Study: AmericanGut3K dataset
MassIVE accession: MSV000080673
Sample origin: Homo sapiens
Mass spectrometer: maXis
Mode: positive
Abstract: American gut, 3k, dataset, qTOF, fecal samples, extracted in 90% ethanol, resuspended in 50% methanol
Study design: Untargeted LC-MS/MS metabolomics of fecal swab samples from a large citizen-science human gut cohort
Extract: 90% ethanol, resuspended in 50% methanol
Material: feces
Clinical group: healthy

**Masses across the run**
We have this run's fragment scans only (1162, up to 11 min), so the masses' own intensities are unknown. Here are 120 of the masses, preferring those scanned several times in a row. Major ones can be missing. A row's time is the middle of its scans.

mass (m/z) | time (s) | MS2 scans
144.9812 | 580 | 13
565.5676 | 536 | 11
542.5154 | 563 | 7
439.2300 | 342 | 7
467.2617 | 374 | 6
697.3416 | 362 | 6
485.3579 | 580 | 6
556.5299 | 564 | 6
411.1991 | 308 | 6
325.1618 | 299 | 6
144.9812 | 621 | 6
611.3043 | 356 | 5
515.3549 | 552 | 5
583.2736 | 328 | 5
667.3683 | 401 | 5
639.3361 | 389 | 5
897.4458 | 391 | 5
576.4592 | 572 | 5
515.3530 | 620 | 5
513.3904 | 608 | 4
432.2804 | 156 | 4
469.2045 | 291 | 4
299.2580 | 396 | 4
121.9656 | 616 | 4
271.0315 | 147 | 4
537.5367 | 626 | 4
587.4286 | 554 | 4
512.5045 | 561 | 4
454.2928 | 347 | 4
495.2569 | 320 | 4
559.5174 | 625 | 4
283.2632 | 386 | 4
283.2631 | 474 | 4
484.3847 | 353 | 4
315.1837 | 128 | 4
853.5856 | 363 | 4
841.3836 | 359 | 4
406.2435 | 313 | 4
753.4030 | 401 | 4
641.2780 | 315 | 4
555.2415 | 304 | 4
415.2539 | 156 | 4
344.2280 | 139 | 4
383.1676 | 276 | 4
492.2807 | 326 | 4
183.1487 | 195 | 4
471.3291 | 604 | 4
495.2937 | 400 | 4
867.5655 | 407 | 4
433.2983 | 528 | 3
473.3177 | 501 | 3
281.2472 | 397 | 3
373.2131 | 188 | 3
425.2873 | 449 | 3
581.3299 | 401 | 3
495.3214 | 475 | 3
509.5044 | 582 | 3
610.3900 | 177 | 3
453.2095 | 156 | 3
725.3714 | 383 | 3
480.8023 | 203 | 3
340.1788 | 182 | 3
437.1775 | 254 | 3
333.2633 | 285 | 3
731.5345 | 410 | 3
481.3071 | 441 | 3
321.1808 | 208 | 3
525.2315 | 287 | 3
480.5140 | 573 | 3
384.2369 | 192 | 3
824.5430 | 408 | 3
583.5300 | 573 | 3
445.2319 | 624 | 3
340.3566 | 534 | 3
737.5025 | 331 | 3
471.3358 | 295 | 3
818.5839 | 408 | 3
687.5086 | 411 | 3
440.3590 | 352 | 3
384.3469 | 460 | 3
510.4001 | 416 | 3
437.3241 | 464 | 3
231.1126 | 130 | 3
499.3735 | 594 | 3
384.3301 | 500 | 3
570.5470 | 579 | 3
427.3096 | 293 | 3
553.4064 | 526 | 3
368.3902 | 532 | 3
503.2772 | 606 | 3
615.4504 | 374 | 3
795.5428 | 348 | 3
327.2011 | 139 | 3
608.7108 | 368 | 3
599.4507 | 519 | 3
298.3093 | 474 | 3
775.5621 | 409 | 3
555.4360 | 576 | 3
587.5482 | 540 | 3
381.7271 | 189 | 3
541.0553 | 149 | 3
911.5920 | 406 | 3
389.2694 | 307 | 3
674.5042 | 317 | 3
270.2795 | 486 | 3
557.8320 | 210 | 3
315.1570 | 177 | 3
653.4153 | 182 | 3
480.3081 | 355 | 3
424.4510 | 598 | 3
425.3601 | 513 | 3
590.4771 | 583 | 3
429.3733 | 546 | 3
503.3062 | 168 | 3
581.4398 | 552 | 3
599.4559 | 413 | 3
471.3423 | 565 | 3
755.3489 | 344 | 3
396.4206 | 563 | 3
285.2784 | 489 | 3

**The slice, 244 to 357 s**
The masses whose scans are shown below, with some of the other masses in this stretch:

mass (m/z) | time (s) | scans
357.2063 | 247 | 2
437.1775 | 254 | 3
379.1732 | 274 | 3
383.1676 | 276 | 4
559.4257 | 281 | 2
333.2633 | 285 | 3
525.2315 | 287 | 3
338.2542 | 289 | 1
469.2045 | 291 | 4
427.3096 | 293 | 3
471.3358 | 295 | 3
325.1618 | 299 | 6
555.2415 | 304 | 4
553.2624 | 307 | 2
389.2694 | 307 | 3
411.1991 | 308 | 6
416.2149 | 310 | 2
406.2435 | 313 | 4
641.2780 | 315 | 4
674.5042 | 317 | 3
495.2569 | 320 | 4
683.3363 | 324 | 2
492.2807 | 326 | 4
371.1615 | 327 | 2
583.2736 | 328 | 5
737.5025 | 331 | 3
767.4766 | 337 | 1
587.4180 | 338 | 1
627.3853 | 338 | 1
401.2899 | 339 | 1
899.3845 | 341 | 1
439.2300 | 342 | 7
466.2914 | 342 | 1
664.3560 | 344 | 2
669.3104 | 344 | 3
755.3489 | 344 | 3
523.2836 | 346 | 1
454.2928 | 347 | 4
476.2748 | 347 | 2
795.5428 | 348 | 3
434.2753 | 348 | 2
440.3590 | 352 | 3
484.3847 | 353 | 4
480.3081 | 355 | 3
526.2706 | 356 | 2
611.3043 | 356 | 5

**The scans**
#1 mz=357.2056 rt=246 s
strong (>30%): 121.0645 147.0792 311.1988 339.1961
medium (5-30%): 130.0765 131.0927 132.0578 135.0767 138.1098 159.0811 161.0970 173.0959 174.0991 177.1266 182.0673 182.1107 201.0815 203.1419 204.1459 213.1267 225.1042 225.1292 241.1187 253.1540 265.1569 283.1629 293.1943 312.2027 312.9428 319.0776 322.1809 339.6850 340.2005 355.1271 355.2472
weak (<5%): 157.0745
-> Likely formula C22H28O4 ([M+H]+, ion C22H29O4+).
Peaks: 339.1961 = C22H27O3+ (H2O lost) | 311.1988 = C21H27O2+ (CH2O2 lost) | 265.1569 = C19H21O+ (C3H8O3 lost) | 213.1267 = C15H17O+ | 203.1419 = C14H19O+ | 177.1266 = C12H17O+ | 173.0959 = C12H13O+ | 159.0811 = C11H11O+ | 147.0792 = C10H11O+ | 121.0645 = C8H9O+
Structure candidates for C22H28O4 [M+H]+, most likely first: CC(C(=O)O)C1CCC2C3CCC4=CC(=O)C=CC4(C)C3C(=O)CC12C: 0.08 | CC1CC2C3CCC4=CC(=O)C=CC4(C)C3CCC2(C)C1C(=O)C(=O)O: 0.05 | CC(C(=O)O)C1CCC2C3CCC4=CC(=O)C=CC4(C)C3CC(=O)C12C (in silico): 0.05 | CC1CC2C3CCC4=CC(=O)C=CC4(C)C34OC4CC2(C)C1C(=O)CO: 0.04 | something else: 0.78

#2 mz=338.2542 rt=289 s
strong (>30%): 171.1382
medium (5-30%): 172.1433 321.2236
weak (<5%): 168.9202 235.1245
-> The ion is C16H36NO6+. Another ion of the same compound would help confirm this.
Peaks: 171.1382 = C10H19O2+

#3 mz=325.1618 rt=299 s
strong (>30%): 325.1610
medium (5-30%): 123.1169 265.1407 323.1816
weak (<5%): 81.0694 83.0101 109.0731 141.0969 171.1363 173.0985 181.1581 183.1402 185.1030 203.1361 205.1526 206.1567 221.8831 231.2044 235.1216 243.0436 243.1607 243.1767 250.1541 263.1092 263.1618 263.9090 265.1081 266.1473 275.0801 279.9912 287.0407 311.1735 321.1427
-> Likely formula C15H26O6 ([M+Na]+, ion C15H26NaO6+).
Peaks: 325.1610 = C15H26NaO6+ precursor | 265.1407 = C13H22NaO4+ (C2H4O2 lost) | 263.1618 = C14H24NaO3+ (CH2O3 lost) | 181.1581 = C12H21O+ | 123.1169 = C9H15+ | 83.0101 = C2H4NaO2+ | 81.0694 = C6H9+
Structure candidates for C15H26O6 [M+Na]+, most likely first: 2,2-bis(acetyloxymethyl)heptyl acetate, CCCCCC(COC(C)=O)(COC(C)=O)COC(C)=O: 0.08 | (3,6-diacetyloxy-2,4-dimethylheptyl) acetate, CC(=O)OCC(C)C(OC(C)=O)C(C)CC(C)OC(C)=O: 0.08 | something else: 0.84

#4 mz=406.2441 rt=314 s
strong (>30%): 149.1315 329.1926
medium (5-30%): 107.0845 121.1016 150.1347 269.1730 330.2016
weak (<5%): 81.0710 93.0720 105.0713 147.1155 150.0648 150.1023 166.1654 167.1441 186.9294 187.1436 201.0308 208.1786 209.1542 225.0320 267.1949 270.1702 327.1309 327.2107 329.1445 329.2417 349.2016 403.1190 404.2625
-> Likely formula C19H32O8 ([M+NH4]+, ion C19H36NO8+). Likely class: Carboxylic acids and derivatives.
Peaks: 269.1730 = C15H25O4+ | 149.1315 = C11H17+ | 121.1016 = C9H13+ | 107.0845 = C8H11+

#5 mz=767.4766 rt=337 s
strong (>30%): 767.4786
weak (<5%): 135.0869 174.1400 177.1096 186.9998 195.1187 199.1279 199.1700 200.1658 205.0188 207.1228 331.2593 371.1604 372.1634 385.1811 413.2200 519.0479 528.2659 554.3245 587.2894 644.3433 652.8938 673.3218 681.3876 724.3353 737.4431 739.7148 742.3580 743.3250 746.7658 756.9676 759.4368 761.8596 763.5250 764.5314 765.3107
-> Ion formula probably C36H72NaO15+. This scan alone may not settle the call.

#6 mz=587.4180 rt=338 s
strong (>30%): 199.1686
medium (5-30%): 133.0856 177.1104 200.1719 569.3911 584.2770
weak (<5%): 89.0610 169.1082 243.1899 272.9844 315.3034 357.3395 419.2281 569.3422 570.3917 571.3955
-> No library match. Tentative formulas, best first: C33H55N4O5+, score 0.11.

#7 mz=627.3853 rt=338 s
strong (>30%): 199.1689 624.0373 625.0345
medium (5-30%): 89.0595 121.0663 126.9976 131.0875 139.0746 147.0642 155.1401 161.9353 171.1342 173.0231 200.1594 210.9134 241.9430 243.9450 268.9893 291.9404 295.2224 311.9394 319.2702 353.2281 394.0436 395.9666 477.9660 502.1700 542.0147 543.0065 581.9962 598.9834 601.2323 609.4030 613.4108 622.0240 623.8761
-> Ion formula probably C35H56NaO8+. Another ion of the same compound would help confirm this. Some main peaks are unassigned, so the spectrum may be mixed.

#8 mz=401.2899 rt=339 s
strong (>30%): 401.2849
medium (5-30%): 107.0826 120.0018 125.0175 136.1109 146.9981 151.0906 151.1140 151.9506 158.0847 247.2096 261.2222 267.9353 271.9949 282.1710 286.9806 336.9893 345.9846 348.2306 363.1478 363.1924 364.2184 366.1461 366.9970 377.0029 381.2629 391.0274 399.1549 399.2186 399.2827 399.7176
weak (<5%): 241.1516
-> Ion formula probably C20H42NaO6+. Another ion of the same compound would help confirm this.

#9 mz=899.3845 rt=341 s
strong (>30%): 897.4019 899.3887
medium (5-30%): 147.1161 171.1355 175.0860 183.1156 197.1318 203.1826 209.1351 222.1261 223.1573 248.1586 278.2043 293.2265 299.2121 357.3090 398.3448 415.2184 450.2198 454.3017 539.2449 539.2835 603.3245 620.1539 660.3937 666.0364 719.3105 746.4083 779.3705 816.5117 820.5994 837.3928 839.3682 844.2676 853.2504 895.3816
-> Ion formula probably C41H64NaO20+. This scan alone may not settle the call.

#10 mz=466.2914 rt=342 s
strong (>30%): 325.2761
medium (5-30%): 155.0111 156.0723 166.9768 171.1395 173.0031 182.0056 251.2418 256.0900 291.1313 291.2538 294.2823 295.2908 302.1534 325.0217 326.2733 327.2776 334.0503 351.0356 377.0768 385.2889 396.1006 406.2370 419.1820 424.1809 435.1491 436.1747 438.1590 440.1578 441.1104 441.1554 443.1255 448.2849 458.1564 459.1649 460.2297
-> LPE 17:1, C22H44NO7P, [M+H]+; lysophosphatidylethanolamine by its class-specific fragments.
Peaks: 406.2370 = C19H37NO6P+ (C3H8O lost) | 291.2538 = C16H35O4+ | 155.0111 = C3H8O5P+

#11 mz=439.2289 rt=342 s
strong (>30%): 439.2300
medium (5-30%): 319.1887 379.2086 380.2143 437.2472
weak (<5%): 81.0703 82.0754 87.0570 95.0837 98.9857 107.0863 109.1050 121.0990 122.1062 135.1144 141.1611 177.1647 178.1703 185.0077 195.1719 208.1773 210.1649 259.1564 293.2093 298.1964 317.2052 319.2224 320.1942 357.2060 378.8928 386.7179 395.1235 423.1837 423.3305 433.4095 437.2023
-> Likely formula C21H36O8 ([M+Na]+, ion C21H36NaO8+). Likely class: Carboxylic acids and derivatives.
Peaks: 439.2300 = C21H36NaO8+ precursor | 379.2086 = C19H32NaO6+ (C2H4O2 lost) | 319.2224 = C18H32NaO3+ | 195.1719 = C11H24NaO+ | 185.0077 = C7H5O6+ | 107.0863 = C8H11+ | 81.0703 = C6H9+

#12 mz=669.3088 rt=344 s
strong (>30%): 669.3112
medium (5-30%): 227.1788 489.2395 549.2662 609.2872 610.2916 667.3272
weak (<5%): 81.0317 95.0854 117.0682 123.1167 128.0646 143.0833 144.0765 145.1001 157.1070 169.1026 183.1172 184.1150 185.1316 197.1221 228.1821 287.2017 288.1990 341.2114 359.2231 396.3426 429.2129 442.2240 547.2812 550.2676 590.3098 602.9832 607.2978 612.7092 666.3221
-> Ion formula probably C31H50NaO14+.
Peaks: 669.3112 = C31H50NaO14+ precursor | 609.2872 = C29H46NaO12+ (C2H4O2 lost) | 607.2978 = C28H47O14+ (C3H3Na lost) | 429.2129 = C21H33O9+ | 359.2231 = C22H31O4+ | 341.2114 = C22H29O3+ | 287.2017 = C19H27O2+ | 227.1788 = C17H23+ | 185.1316 = C14H17+ | 183.1172 = C14H15+ | 145.1001 = C11H13+ | 123.1167 = C9H15+ | 95.0854 = C7H11+ | 81.0317 = C3H6NaO+

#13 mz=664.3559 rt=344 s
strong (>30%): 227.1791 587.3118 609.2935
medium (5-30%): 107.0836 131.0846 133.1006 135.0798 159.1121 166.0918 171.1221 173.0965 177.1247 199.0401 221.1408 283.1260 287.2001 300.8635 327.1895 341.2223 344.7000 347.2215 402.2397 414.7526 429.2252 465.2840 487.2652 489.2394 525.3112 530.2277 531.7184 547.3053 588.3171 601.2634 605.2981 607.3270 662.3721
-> Ion formula probably C31H54NO14+. Another ion of the same compound would help confirm this.
Peaks: 487.2652 = C28H39O7+ | 465.2840 = C26H41O7+ | 347.2215 = C21H31O4+ | 287.2001 = C19H27O2+ | 227.1791 = C17H23+ | 173.0965 = C12H13O+ | 135.0798 = C9H11O+ | 133.1006 = C10H13+ | 131.0846 = C10H11+

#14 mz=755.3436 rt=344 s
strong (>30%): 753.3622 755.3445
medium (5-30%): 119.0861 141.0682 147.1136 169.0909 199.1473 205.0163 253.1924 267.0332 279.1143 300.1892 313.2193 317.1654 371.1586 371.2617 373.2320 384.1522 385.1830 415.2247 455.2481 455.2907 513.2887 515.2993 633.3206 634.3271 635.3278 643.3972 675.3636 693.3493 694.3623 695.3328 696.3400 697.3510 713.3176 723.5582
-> Ion formula probably C35H56NaO16+. Another ion of the same compound would help confirm this.

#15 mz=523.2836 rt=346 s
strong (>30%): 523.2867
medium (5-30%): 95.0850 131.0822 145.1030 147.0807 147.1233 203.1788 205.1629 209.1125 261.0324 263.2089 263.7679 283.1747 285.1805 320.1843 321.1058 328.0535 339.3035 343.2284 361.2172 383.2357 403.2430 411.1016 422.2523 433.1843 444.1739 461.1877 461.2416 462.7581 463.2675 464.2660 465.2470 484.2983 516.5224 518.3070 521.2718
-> Ion formula probably C26H44NaO9+. This scan alone may not settle the call.

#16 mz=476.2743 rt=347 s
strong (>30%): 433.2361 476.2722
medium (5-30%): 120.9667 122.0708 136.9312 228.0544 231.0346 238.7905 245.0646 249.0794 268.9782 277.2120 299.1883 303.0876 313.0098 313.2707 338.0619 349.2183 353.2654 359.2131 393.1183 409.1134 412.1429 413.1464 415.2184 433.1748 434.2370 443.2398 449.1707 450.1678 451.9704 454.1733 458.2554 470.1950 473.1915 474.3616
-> Ion formula probably C21H44NNaO7P+. This scan alone may not settle the call.

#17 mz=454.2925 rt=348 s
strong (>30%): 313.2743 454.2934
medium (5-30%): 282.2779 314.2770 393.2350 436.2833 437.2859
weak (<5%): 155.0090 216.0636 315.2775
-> lysophosphatidylethanolamine; LPE 16:0; C21H44NO7P; [M+H]+. The spectrum gives chain length, not branching or attachment site.
Peaks: 454.2934 = C21H45NO7P+ precursor | 436.2833 = C21H43NO6P+ (H2O lost) | 313.2743 = C19H37O3+ | 282.2779 = C18H36NO+ | 216.0636 = C5H15NO6P+

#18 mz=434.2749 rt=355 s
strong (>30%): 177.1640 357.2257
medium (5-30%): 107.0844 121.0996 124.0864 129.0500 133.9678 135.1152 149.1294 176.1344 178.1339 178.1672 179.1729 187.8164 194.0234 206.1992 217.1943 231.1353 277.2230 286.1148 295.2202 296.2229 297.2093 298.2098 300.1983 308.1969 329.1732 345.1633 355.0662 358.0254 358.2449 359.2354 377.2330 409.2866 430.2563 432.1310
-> Ion formula probably C21H40NO8+.
Peaks: 357.2257 = C19H33O6+ (C2H7NO2 lost) | 297.2093 = C20H27NO+• | 296.2229 = C17H30NO3+ | 217.1943 = C16H25+ | 178.1339 = C12H18O+• | 177.1640 = C13H21+ | 107.0844 = C8H11+

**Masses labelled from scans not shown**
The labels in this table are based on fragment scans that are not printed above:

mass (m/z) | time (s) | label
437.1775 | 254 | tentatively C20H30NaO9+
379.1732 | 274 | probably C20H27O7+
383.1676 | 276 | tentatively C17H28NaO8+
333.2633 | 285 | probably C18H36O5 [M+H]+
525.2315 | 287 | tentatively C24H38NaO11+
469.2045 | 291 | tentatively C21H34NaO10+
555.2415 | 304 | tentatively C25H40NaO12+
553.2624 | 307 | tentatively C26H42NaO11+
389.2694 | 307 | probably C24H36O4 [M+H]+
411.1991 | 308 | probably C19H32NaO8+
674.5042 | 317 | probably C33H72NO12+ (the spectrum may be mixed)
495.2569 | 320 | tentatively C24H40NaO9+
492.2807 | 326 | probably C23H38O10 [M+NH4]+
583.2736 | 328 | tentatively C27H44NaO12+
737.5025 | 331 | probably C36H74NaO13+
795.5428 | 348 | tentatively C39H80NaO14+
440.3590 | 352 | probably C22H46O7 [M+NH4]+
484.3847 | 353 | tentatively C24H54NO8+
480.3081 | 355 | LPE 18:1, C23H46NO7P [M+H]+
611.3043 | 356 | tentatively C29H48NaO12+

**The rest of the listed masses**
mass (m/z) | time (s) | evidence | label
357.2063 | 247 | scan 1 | probably C22H28O4 [M+H]+
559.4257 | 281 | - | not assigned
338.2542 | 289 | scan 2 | probably C16H36NO6+
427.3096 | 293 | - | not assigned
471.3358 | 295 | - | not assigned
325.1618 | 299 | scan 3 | probably C15H26O6 [M+Na]+
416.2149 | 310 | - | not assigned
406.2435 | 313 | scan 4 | probably C19H32O8 [M+NH4]+
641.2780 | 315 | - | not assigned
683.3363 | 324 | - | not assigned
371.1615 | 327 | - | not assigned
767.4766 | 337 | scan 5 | tentatively C36H72NaO15+
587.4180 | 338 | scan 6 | not assigned
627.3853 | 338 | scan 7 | tentatively C35H56NaO8+ (the spectrum may be mixed)
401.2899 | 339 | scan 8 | tentatively C20H42NaO6+
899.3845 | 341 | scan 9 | tentatively C41H64NaO20+
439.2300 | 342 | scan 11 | probably C21H36O8 [M+Na]+
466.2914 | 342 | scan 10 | LPE 17:1, C22H44NO7P [M+H]+
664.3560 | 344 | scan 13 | tentatively C31H54NO14+
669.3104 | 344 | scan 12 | tentatively C31H50NaO14+
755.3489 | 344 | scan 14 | tentatively C35H56NaO16+
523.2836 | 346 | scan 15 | tentatively C26H44NaO9+
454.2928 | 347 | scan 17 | LPE 16:0, C21H44NO7P [M+H]+
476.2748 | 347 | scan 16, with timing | probably [M+Na]+ of the molecule that gives 454.2928 (LPE 16:0)
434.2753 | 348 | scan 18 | tentatively C21H40NO8+
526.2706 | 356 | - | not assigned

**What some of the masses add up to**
- At 347 s, 2 masses probably come from one molecule, LPE 16:0 (C21H44NO7P): 454.2928 [M+H]+ and 476.2748 [M+Na]+.